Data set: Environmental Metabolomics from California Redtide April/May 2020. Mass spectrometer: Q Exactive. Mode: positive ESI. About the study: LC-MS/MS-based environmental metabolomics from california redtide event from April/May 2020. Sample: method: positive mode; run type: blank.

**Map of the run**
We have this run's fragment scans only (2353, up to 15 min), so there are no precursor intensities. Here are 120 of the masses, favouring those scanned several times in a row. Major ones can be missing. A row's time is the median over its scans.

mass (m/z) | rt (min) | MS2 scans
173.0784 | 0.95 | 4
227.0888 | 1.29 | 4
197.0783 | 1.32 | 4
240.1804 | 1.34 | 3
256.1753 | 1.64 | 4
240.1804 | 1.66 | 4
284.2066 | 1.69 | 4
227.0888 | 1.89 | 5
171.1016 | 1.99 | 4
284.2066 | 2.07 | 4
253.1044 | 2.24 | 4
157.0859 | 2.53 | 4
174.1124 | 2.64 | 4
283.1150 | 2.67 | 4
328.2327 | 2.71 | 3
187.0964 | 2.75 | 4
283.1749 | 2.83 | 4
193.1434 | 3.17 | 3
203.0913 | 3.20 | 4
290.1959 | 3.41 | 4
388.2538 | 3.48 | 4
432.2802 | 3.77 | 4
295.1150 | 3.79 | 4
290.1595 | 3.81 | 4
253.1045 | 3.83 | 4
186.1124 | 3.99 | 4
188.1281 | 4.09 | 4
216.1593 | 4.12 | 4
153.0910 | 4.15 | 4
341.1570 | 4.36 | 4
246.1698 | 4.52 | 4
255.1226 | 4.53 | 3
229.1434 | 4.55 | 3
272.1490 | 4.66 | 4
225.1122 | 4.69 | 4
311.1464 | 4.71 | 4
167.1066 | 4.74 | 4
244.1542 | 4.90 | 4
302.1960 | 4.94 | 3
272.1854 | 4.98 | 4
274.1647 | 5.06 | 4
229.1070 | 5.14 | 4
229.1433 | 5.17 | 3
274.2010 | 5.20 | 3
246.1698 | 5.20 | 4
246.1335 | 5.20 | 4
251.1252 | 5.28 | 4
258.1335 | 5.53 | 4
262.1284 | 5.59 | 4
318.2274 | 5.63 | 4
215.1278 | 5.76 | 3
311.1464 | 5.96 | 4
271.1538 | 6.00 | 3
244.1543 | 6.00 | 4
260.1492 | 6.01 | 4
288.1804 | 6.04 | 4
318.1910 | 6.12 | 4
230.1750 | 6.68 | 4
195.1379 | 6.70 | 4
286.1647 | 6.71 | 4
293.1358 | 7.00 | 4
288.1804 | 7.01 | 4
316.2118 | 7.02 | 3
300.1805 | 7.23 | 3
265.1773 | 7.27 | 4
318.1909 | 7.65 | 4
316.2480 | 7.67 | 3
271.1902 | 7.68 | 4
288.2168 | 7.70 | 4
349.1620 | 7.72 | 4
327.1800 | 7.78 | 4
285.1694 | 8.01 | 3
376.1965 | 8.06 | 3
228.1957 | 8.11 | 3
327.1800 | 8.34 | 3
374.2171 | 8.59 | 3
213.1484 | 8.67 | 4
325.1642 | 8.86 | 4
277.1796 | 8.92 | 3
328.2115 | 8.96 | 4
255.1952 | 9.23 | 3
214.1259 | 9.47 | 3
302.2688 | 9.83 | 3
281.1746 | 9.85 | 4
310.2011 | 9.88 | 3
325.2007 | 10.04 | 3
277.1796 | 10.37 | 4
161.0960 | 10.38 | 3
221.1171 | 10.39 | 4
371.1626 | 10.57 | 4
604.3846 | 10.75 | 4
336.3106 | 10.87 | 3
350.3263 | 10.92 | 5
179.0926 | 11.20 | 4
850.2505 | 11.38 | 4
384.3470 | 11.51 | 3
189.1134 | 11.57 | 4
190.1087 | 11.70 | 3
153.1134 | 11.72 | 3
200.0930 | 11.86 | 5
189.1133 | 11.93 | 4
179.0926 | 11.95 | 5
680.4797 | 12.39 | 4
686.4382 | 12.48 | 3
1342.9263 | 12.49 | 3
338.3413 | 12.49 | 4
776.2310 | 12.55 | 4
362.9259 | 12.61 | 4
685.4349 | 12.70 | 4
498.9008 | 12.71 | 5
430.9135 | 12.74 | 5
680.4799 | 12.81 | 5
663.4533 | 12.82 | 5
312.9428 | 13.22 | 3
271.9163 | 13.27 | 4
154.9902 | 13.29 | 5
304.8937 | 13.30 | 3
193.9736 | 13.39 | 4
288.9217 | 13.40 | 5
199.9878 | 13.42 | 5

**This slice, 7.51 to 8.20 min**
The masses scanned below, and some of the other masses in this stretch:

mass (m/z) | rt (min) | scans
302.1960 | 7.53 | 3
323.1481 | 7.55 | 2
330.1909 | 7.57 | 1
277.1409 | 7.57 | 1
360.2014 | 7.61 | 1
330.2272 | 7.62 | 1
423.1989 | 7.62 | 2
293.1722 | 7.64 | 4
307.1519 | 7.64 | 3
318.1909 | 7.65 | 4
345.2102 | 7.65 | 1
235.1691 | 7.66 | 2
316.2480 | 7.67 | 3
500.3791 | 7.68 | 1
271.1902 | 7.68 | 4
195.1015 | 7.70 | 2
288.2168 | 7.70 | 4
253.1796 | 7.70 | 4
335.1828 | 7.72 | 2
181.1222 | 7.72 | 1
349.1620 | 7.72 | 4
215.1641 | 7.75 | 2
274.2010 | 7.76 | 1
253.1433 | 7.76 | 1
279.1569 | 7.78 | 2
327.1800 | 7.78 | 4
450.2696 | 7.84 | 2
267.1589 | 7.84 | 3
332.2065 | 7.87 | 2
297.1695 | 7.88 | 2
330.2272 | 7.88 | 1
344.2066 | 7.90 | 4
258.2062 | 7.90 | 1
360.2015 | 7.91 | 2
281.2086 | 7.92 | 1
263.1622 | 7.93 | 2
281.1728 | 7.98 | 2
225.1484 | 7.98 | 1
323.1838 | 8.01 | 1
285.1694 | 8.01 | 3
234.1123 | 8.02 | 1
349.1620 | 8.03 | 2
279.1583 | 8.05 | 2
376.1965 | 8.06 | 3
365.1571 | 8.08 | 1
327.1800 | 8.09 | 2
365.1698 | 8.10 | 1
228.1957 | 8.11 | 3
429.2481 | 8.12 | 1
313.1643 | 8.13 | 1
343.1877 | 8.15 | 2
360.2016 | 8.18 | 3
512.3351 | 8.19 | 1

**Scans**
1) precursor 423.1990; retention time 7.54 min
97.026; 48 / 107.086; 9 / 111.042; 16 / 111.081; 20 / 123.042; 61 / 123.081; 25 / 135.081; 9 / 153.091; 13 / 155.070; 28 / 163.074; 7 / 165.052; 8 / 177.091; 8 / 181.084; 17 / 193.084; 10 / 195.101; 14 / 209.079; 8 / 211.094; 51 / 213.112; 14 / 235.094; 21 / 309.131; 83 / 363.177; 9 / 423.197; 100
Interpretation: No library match. No formula scored well. Low-mass fragments fit 135.081 C9H11O+, 111.081 C7H11O+, 107.086 C8H11+.

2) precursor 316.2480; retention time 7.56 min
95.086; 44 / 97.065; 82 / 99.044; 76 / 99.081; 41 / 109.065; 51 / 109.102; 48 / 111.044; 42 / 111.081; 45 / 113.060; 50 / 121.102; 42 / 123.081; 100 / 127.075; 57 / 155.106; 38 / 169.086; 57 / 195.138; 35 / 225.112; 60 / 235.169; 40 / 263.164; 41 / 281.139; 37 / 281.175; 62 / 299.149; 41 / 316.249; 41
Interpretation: C17H34NO4+; most likely C17H30O4 as [M+NH4]+. No structure assigned.
Assigned peaks:
- 95.086 = C7H11+
- 97.065 = C6H9O+
- 99.044 = C5H7O2+
- 99.081 = C6H11O+
- 109.065 = C7H9O+
- 109.102 = C8H13+
- 111.044 = C6H7O2+
- 111.081 = C7H11O+
- 113.060 = C6H9O2+
- 127.075 = C7H11O2+
- 155.106 = C9H15O2+
- 169.086 = C9H13O3+
- 235.169 = C15H23O2+
- 316.249 = precursor

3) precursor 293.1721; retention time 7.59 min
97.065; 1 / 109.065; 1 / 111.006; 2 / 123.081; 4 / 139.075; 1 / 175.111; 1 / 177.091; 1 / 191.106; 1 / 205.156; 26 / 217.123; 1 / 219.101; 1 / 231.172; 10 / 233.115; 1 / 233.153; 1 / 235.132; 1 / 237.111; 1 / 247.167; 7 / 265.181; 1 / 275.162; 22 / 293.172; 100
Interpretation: C15H26NaO4+; most likely C15H26O4 as [M+Na]+. No structure assigned.
Assigned peaks:
- 111.006 = C3H4NaO3+
- 205.156 = C12H22NaO+ loss of C3H4O3
- 231.172 = C14H24NaO+ loss of CH2O3
- 247.167 = C14H24NaO2+ loss of CH2O2
- 293.172 = precursor

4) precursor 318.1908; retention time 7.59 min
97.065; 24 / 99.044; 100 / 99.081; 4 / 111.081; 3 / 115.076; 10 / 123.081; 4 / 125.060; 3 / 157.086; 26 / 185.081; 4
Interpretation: C15H28NO6+; most likely C15H24O6 as [M+NH4]+. No structure assigned.
Assigned peaks:
- 97.065 = C6H9O+
- 99.044 = C5H7O2+
- 99.081 = C6H11O+
- 115.076 = C6H11O2+
- 157.086 = C8H13O3+

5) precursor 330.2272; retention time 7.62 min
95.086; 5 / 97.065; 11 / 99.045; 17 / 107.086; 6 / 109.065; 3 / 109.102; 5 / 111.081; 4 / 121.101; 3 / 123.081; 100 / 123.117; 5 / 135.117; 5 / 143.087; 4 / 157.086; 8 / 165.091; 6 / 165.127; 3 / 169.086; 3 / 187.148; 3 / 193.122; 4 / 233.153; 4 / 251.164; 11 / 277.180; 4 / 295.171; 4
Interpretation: C17H32NO5+; most likely C17H28O5 as [M+NH4]+. No structure assigned.
Assigned peaks:
- 95.086 = C7H11+
- 97.065 = C6H9O+
- 99.045 = C5H7O2+
- 107.086 = C8H11+
- 109.102 = C8H13+
- 111.081 = C7H11O+
- 123.117 = C9H15+
- 135.117 = C10H15+
- 157.086 = C8H13O3+
- 165.091 = C10H13O2+

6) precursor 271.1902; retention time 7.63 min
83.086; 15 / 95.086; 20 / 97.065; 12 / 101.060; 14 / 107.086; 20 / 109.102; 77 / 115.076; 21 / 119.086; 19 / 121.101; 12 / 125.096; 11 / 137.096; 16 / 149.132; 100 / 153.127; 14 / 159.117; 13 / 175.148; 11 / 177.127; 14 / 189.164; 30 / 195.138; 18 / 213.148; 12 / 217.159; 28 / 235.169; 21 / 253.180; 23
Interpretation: The ion is C15H27O4+.
Assigned peaks:
- 83.086 = C6H11+
- 95.086 = C7H11+
- 97.065 = C6H9O+
- 101.060 = C5H9O2+
- 107.086 = C8H11+
- 109.102 = C8H13+
- 115.076 = C6H11O2+
- 119.086 = C9H11+
- 125.096 = C8H13O+
- 149.132 = C11H17+
- 153.127 = C10H17O+
- 159.117 = C12H15+
- 175.148 = C13H19+
- 177.127 = C12H17O+
- 189.164 = C14H21+
- 195.138 = C12H19O2+ loss of C3H8O2
- 213.148 = C12H21O3+ loss of C3H6O
- 217.159 = C15H21O+ loss of 3 H2O
- 235.169 = C15H23O2+ loss of 2 H2O
- 253.180 = C15H25O3+ loss of H2O

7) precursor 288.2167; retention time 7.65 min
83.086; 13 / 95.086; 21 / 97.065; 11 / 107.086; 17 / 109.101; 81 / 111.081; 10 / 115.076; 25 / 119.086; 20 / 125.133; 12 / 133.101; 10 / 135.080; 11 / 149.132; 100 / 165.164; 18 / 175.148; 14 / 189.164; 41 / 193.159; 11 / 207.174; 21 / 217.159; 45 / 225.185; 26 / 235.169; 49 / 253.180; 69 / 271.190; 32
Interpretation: C15H30NO4+; most likely C15H26O4 as [M+NH4]+. No structure assigned.
Assigned peaks:
- 83.086 = C6H11+
- 95.086 = C7H11+
- 97.065 = C6H9O+
- 107.086 = C8H11+
- 109.101 = C8H13+
- 111.081 = C7H11O+
- 115.076 = C6H11O2+
- 119.086 = C9H11+
- 125.133 = C9H17+
- 133.101 = C10H13+
- 135.080 = C9H11O+
- 149.132 = C11H17+
- 165.164 = C12H21+
- 175.148 = C13H19+
- 189.164 = C14H21+
- 193.159 = C13H21O+
- 207.174 = C14H23O+
- 217.159 = C15H21O+
- 225.185 = C14H25O2+ loss of CH5NO2
- 235.169 = C15H23O2+ loss of 2 H2O + NH3

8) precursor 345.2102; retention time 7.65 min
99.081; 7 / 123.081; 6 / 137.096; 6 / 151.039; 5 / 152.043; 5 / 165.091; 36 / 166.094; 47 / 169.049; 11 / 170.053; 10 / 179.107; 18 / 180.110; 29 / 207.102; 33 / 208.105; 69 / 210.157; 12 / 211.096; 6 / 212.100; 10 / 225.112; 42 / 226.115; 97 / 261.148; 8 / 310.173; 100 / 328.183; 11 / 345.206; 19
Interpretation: The ion is C17H30NO6+. The selected precursor is its M+1 isotope peak.

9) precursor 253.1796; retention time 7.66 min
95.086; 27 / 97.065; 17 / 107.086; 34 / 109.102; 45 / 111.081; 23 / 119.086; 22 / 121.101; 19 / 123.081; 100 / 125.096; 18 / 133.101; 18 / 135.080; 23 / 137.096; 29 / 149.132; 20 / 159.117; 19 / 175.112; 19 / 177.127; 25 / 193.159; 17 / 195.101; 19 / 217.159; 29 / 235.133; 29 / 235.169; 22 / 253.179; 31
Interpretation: The ion is C15H25O3+.
Assigned peaks:
- 95.086 = C7H11+
- 97.065 = C6H9O+
- 107.086 = C8H11+
- 109.102 = C8H13+
- 111.081 = C7H11O+
- 119.086 = C9H11+
- 125.096 = C8H13O+
- 133.101 = C10H13+
- 135.080 = C9H11O+
- 149.132 = C11H17+
- 159.117 = C12H15+
- 175.112 = C12H15O+
- 177.127 = C12H17O+ loss of C3H8O2
- 193.159 = C13H21O+ loss of C2H4O2
- 195.101 = C11H15O3+ loss of C4H10
- 217.159 = C15H21O+ loss of 2 H2O
- 253.179 = precursor

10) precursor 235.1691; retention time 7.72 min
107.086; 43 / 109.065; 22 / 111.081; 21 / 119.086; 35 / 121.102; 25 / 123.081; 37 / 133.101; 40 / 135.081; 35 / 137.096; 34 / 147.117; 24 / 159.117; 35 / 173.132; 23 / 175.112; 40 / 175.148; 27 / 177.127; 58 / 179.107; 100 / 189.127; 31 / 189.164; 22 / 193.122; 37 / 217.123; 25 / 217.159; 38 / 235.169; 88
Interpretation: Comes out with scan 7, and the two masses fit one molecule, C15H26O4, as [M+NH4]+ there and [M+H-2H2O]+ here. That would make the ion C15H23O2+.
Assigned peaks:
- 107.086 = C8H11+
- 109.065 = C7H9O+
- 111.081 = C7H11O+
- 119.086 = C9H11+
- 133.101 = C10H13+
- 135.081 = C9H11O+
- 147.117 = C11H15+ loss of C4H8O2
- 159.117 = C12H15+ loss of C3H8O2
- 173.132 = C13H17+ loss of C2H6O2
- 175.112 = C12H15O+ loss of C3H8O
- 175.148 = C13H19+ loss of C2H4O2
- 177.127 = C12H17O+ loss of C3H6O
- 179.107 = C11H15O2+ loss of C4H8
- 189.127 = C13H17O+ loss of C2H6O
- 189.164 = C14H21+ loss of CH2O2
- 193.122 = C12H17O2+ loss of C3H6
- 217.159 = C15H21O+ loss of H2O
- 235.169 = precursor

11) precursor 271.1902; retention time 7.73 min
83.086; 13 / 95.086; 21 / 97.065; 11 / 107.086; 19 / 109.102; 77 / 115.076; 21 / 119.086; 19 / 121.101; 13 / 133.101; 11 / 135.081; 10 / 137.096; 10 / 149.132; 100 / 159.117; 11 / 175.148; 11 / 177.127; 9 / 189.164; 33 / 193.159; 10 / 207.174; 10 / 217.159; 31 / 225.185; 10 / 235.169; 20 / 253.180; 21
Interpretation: Elutes with scan 7, and the two masses fit one molecule, C15H26O4, as [M+NH4]+ there and [M+H]+ here. The ion is then C15H27O4+.
Assigned peaks:
- 83.086 = C6H11+
- 95.086 = C7H11+
- 97.065 = C6H9O+
- 107.086 = C8H11+
- 109.102 = C8H13+
- 115.076 = C6H11O2+
- 119.086 = C9H11+
- 133.101 = C10H13+
- 135.081 = C9H11O+
- 149.132 = C11H17+
- 159.117 = C12H15+
- 175.148 = C13H19+
- 177.127 = C12H17O+
- 189.164 = C14H21+
- 193.159 = C13H21O+ loss of C2H6O3
- 207.174 = C14H23O+ loss of CH2O2 + H2O
- 217.159 = C15H21O+ loss of 3 H2O
- 225.185 = C14H25O2+ loss of CH2O2
- 235.169 = C15H23O2+ loss of 2 H2O

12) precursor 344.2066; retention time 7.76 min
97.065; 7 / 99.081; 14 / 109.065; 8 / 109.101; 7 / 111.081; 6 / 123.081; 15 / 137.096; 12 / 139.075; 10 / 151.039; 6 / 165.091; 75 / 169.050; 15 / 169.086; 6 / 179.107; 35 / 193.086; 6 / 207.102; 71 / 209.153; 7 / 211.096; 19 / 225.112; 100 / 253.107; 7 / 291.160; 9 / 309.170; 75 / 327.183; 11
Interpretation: C17H30NO6+; most likely C17H26O6 as [M+NH4]+. No structure assigned.
Assigned peaks:
- 97.065 = C6H9O+
- 99.081 = C6H11O+
- 109.065 = C7H9O+
- 109.101 = C8H13+
- 111.081 = C7H11O+
- 139.075 = C8H11O2+
- 151.039 = C8H7O3+
- 165.091 = C10H13O2+
- 169.050 = C8H9O4+
- 169.086 = C9H13O3+
- 179.107 = C11H15O2+
- 211.096 = C11H15O4+
- 225.112 = C12H17O4+
- 291.160 = C17H23O4+ loss of 2 H2O + NH3
- 309.170 = C17H25O5+ loss of H2O + NH3

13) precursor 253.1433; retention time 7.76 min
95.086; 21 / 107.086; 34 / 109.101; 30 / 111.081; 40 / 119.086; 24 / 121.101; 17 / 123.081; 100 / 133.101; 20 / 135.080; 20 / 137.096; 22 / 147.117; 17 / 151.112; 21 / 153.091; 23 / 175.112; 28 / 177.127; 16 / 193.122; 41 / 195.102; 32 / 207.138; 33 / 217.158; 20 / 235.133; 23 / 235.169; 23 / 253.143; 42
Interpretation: The ion is C14H21O4+.
Assigned peaks:
- 95.086 = C7H11+
- 107.086 = C8H11+
- 109.101 = C8H13+
- 111.081 = C7H11O+
- 119.086 = C9H11+
- 133.101 = C10H13+
- 135.080 = C9H11O+
- 147.117 = C11H15+
- 151.112 = C10H15O+
- 153.091 = C9H13O2+
- 175.112 = C12H15O+ loss of C2H6O3
- 177.127 = C12H17O+ loss of C2H4O3
- 193.122 = C12H17O2+ loss of C2H4O2
- 195.102 = C11H15O3+ loss of C3H6O
- 207.138 = C13H19O2+ loss of CH2O2
- 235.133 = C14H19O3+ loss of H2O
- 253.143 = precursor

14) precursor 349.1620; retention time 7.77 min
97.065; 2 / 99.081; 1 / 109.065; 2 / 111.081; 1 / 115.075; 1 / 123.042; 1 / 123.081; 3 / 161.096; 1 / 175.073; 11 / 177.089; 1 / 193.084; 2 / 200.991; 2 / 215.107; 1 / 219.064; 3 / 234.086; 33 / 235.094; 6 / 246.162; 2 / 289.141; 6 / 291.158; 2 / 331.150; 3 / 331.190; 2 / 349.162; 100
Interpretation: C17H26NaO6+; most likely C17H26O6 as [M+Na]+. No structure assigned.
Assigned peaks:
- 97.065 = C6H9O+
- 109.065 = C7H9O+
- 115.075 = C6H11O2+
- 175.073 = C9H12NaO2+
- 193.084 = C9H14NaO3+
- 215.107 = C14H15O2+
- 219.064 = C10H12NaO4+
- 234.086 = C11H15NaO4+•
- 235.094 = C11H16NaO4+
- 289.141 = C15H22NaO4+ loss of C2H4O2
- 291.158 = C15H24NaO4+ loss of C2H2O2
- 349.162 = precursor

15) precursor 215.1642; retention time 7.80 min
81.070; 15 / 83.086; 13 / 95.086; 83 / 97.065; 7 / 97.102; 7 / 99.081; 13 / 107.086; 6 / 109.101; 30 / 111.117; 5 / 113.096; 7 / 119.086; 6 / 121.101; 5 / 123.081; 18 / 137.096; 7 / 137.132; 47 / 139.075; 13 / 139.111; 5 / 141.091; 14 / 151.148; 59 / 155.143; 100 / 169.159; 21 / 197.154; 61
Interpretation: C12H23O3+; most likely C12H22O3 as [M+H]+. No structure assigned.
Assigned peaks:
- 81.070 = C6H9+
- 83.086 = C6H11+
- 95.086 = C7H11+
- 97.065 = C6H9O+
- 97.102 = C7H13+
- 99.081 = C6H11O+
- 107.086 = C8H11+
- 109.101 = C8H13+
- 111.117 = C8H15+
- 113.096 = C7H13O+
- 119.086 = C9H11+
- 137.132 = C10H17+ loss of C2H6O3
- 139.111 = C9H15O+ loss of C3H8O2
- 141.091 = C8H13O2+ loss of C4H10O
- 151.148 = C11H19+ loss of CH2O2 + H2O
- 155.143 = C10H19O+ loss of C2H4O2
- 169.159 = C11H21O+ loss of CH2O2
- 197.154 = C12H21O2+ loss of H2O

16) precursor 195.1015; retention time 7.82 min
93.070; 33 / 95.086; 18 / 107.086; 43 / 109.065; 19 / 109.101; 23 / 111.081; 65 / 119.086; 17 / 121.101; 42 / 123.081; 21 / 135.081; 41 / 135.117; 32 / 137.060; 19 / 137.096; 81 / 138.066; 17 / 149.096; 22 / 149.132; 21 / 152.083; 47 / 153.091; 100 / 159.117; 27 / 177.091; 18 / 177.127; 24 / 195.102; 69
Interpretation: The ion is C11H15O3+.
Assigned peaks:
- 93.070 = C7H9+
- 95.086 = C7H11+
- 107.086 = C8H11+ loss of C3H4O3
- 109.065 = C7H9O+ loss of C4H6O2
- 109.101 = C8H13+ loss of C3H2O3
- 111.081 = C7H11O+ loss of C4H4O2
- 119.086 = C9H11+ loss of C2H4O3
- 135.081 = C9H11O+ loss of C2H4O2
- 137.060 = C8H9O2+ loss of C3H6O
- 149.096 = C10H13O+ loss of CH2O2
- 152.083 = C9H12O2+•
- 153.091 = C9H13O2+ loss of C2H2O
- 177.091 = C11H13O2+ loss of H2O
- 195.102 = precursor

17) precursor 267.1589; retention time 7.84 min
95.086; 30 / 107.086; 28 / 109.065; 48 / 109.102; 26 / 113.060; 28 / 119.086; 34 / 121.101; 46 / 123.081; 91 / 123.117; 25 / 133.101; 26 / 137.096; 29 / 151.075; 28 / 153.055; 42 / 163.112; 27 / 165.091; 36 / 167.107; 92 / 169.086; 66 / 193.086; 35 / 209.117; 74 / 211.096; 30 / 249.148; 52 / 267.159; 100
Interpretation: The ion is C15H23O4+.
Assigned peaks:
- 95.086 = C7H11+
- 107.086 = C8H11+
- 109.065 = C7H9O+
- 109.102 = C8H13+
- 113.060 = C6H9O2+
- 119.086 = C9H11+
- 123.117 = C9H15+
- 133.101 = C10H13+
- 151.075 = C9H11O2+
- 153.055 = C8H9O3+
- 163.112 = C11H15O+
- 165.091 = C10H13O2+
- 167.107 = C10H15O2+
- 169.086 = C9H13O3+ loss of C6H10O
- 193.086 = C11H13O3+ loss of C4H10O
- 209.117 = C12H17O3+ loss of C3H6O
- 267.159 = precursor

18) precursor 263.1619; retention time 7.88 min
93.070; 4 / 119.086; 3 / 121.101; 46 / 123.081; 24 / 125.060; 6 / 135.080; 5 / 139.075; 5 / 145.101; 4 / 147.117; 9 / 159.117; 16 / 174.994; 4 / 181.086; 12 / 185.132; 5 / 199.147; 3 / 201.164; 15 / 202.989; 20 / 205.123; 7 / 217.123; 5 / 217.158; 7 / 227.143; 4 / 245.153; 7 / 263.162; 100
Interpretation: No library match. No formula scored well. Precursor loses CH2O2 to 217.158. Low-mass fragments fit 125.060 C7H9O2+, 93.070 C7H9+.

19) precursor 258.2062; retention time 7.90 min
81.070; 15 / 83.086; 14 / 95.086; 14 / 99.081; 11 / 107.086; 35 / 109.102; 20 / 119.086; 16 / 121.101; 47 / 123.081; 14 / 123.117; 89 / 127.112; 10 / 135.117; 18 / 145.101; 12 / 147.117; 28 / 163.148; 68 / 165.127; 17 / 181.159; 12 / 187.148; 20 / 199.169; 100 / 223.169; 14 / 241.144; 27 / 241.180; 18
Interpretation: C14H28NO3+; most likely C14H24O3 as [M+NH4]+. No structure assigned.
Assigned peaks:
- 81.070 = C6H9+
- 83.086 = C6H11+
- 95.086 = C7H11+
- 99.081 = C6H11O+
- 107.086 = C8H11+
- 109.102 = C8H13+
- 119.086 = C9H11+
- 123.117 = C9H15+
- 127.112 = C8H15O+
- 135.117 = C10H15+
- 145.101 = C11H13+
- 147.117 = C11H15+
- 163.148 = C12H19+
- 165.127 = C11H17O+
- 181.159 = C12H21O+ loss of C2H7NO2
- 187.148 = C14H19+
- 199.169 = C12H23O2+ loss of C2H5NO
- 241.180 = C14H25O3+ loss of NH3

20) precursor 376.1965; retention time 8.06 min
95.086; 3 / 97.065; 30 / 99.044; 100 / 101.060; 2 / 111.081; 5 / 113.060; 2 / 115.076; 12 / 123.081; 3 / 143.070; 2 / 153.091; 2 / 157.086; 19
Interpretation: The ion is C17H30NO8+.
Assigned peaks:
- 97.065 = C6H9O+
- 99.044 = C5H7O2+
- 111.081 = C7H11O+
- 115.076 = C6H11O2+
- 157.086 = C8H13O3+

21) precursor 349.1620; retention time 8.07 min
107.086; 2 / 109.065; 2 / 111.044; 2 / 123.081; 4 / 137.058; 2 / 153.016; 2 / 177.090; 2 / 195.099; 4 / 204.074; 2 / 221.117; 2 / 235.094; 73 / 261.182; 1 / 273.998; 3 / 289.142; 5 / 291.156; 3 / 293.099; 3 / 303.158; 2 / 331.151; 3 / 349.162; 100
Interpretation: C17H26NaO6+; most likely C17H26O6 as [M+Na]+. No structure assigned.
Assigned peaks:
- 195.099 = C9H16NaO3+
- 235.094 = C11H16NaO4+
- 289.142 = C15H22NaO4+ loss of C2H4O2
- 349.162 = precursor

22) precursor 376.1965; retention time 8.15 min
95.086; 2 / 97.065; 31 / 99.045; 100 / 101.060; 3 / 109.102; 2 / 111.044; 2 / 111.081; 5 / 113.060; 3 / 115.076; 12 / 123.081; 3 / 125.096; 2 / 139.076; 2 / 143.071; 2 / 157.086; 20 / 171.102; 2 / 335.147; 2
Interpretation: The ion is C17H30NO8+.
Assigned peaks:
- 97.065 = C6H9O+
- 99.045 = C5H7O2+
- 111.081 = C7H11O+
- 115.076 = C6H11O2+
- 157.086 = C8H13O3+

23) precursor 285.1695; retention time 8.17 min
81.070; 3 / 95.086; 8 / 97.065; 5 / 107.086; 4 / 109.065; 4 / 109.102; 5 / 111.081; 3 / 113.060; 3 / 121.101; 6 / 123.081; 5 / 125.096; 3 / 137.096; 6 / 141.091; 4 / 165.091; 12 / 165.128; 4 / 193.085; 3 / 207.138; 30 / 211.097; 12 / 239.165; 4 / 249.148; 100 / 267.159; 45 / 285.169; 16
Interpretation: C15H25O5+; most likely C15H24O5 as [M+H]+. No structure assigned.
Assigned peaks:
- 95.086 = C7H11+
- 97.065 = C6H9O+
- 109.102 = C8H13+
- 141.091 = C8H13O2+
- 165.091 = C10H13O2+
- 165.128 = C11H17O+
- 207.138 = C13H19O2+ loss of C2H6O3
- 211.097 = C11H15O4+ loss of C4H10O
- 239.165 = C14H23O3+ loss of CH2O2
- 249.148 = C15H21O3+ loss of 2 H2O
- 267.159 = C15H23O4+ loss of H2O
- 285.169 = precursor
Ranked candidates for C15H24O5 [M+H]+:
- Dihydroartemisinin, CC1CCC2C(C)C(O)OC3OC4(C)CCC1C32OO4 (14%)
- CC(C)(C)C1(O)CC2OCCC23COC2OCC(O)C231 (3%)
- something else (83%)

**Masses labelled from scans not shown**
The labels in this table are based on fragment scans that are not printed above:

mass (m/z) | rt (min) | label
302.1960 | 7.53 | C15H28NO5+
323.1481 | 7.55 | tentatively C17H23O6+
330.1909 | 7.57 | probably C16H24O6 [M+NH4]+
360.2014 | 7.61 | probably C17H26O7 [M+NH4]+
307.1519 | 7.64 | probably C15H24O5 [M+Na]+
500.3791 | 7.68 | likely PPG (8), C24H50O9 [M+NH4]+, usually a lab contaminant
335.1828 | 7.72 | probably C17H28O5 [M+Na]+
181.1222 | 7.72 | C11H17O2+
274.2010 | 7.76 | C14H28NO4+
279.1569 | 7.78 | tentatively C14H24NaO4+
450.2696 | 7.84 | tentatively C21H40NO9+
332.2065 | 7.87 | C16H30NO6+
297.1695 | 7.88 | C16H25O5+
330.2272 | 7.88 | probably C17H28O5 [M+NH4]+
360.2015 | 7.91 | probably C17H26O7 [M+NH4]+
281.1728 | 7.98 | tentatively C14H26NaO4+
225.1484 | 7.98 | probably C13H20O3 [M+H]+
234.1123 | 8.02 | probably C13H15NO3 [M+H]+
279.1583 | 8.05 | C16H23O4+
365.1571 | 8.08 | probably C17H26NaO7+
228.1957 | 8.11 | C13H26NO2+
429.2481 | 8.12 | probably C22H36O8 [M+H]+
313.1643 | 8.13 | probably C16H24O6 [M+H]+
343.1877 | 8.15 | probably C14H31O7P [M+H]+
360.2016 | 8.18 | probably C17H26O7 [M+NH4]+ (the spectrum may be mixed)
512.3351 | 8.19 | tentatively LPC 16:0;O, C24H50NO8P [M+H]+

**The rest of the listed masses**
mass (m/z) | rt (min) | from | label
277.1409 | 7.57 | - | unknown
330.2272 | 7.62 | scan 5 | probably C17H28O5 [M+NH4]+
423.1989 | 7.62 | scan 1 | unknown
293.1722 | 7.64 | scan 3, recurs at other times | probably C15H26O4 [M+Na]+ (perhaps background, or a peak's tail)
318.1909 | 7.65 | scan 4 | probably C15H24O6 [M+NH4]+
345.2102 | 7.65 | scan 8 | perhaps an isotope peak of C17H30NO6+
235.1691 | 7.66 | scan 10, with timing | probably [M+H-2H2O]+ of the molecule that gives 288.2168 (C15H26O4)
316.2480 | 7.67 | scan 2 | probably C17H30O4 [M+NH4]+
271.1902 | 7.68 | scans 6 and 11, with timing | probably [M+H]+ of the molecule that gives 288.2168 (C15H26O4)
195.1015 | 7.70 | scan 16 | C11H15O3+
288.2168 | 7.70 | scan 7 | probably C15H26O4 [M+NH4]+
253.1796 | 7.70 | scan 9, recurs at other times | C15H25O3+ (perhaps background, or a peak's tail)
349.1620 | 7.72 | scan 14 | probably C17H26O6 [M+Na]+
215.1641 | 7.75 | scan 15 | probably C12H22O3 [M+H]+
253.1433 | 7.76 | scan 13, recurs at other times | C14H21O4+ (perhaps background, or a peak's tail)
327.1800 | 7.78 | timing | probably [M+H]+ of the molecule that gives 349.1620 (C17H26O6)
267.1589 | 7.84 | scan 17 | C15H23O4+
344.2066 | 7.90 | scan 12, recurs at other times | probably C17H26O6 [M+NH4]+ (perhaps background, or a peak's tail)
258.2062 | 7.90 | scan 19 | probably C14H24O3 [M+NH4]+
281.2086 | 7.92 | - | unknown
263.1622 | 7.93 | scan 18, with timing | probably [M+Na]+ of the molecule that gives 258.2062 (C14H24O3)
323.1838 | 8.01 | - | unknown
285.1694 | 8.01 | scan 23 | probably C15H24O5 [M+H]+
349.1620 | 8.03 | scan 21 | probably C17H26O6 [M+Na]+
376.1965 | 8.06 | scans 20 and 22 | C17H30NO8+
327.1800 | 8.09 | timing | probably [M+H]+ of the molecule that gives 349.1620 (C17H26O6)
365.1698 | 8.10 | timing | probably [M+Na]+ of the molecule that gives 343.1877 (C14H31O7P)

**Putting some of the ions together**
- At 7.70 min, 3 masses probably come from one molecule, C15H26O4: 288.2168 [M+NH4]+, 271.1902 [M+H]+ and 235.1691 [M+H-2H2O]+.
- At 7.72 min, 2 masses probably come from one molecule, C17H26O6: 349.1620 [M+Na]+ and 327.1800 [M+H]+.
- At 7.90 min, 2 masses probably come from one molecule, C14H24O3: 258.2062 [M+NH4]+ and 263.1622 [M+Na]+.
- At 8.03 min, 2 masses probably come from one molecule, C17H26O6: 349.1620 [M+Na]+ and 327.1800 [M+H]+.
- At 8.15 min, 2 masses probably come from one molecule, C14H31O7P: 343.1877 [M+H]+ and 365.1698 [M+Na]+.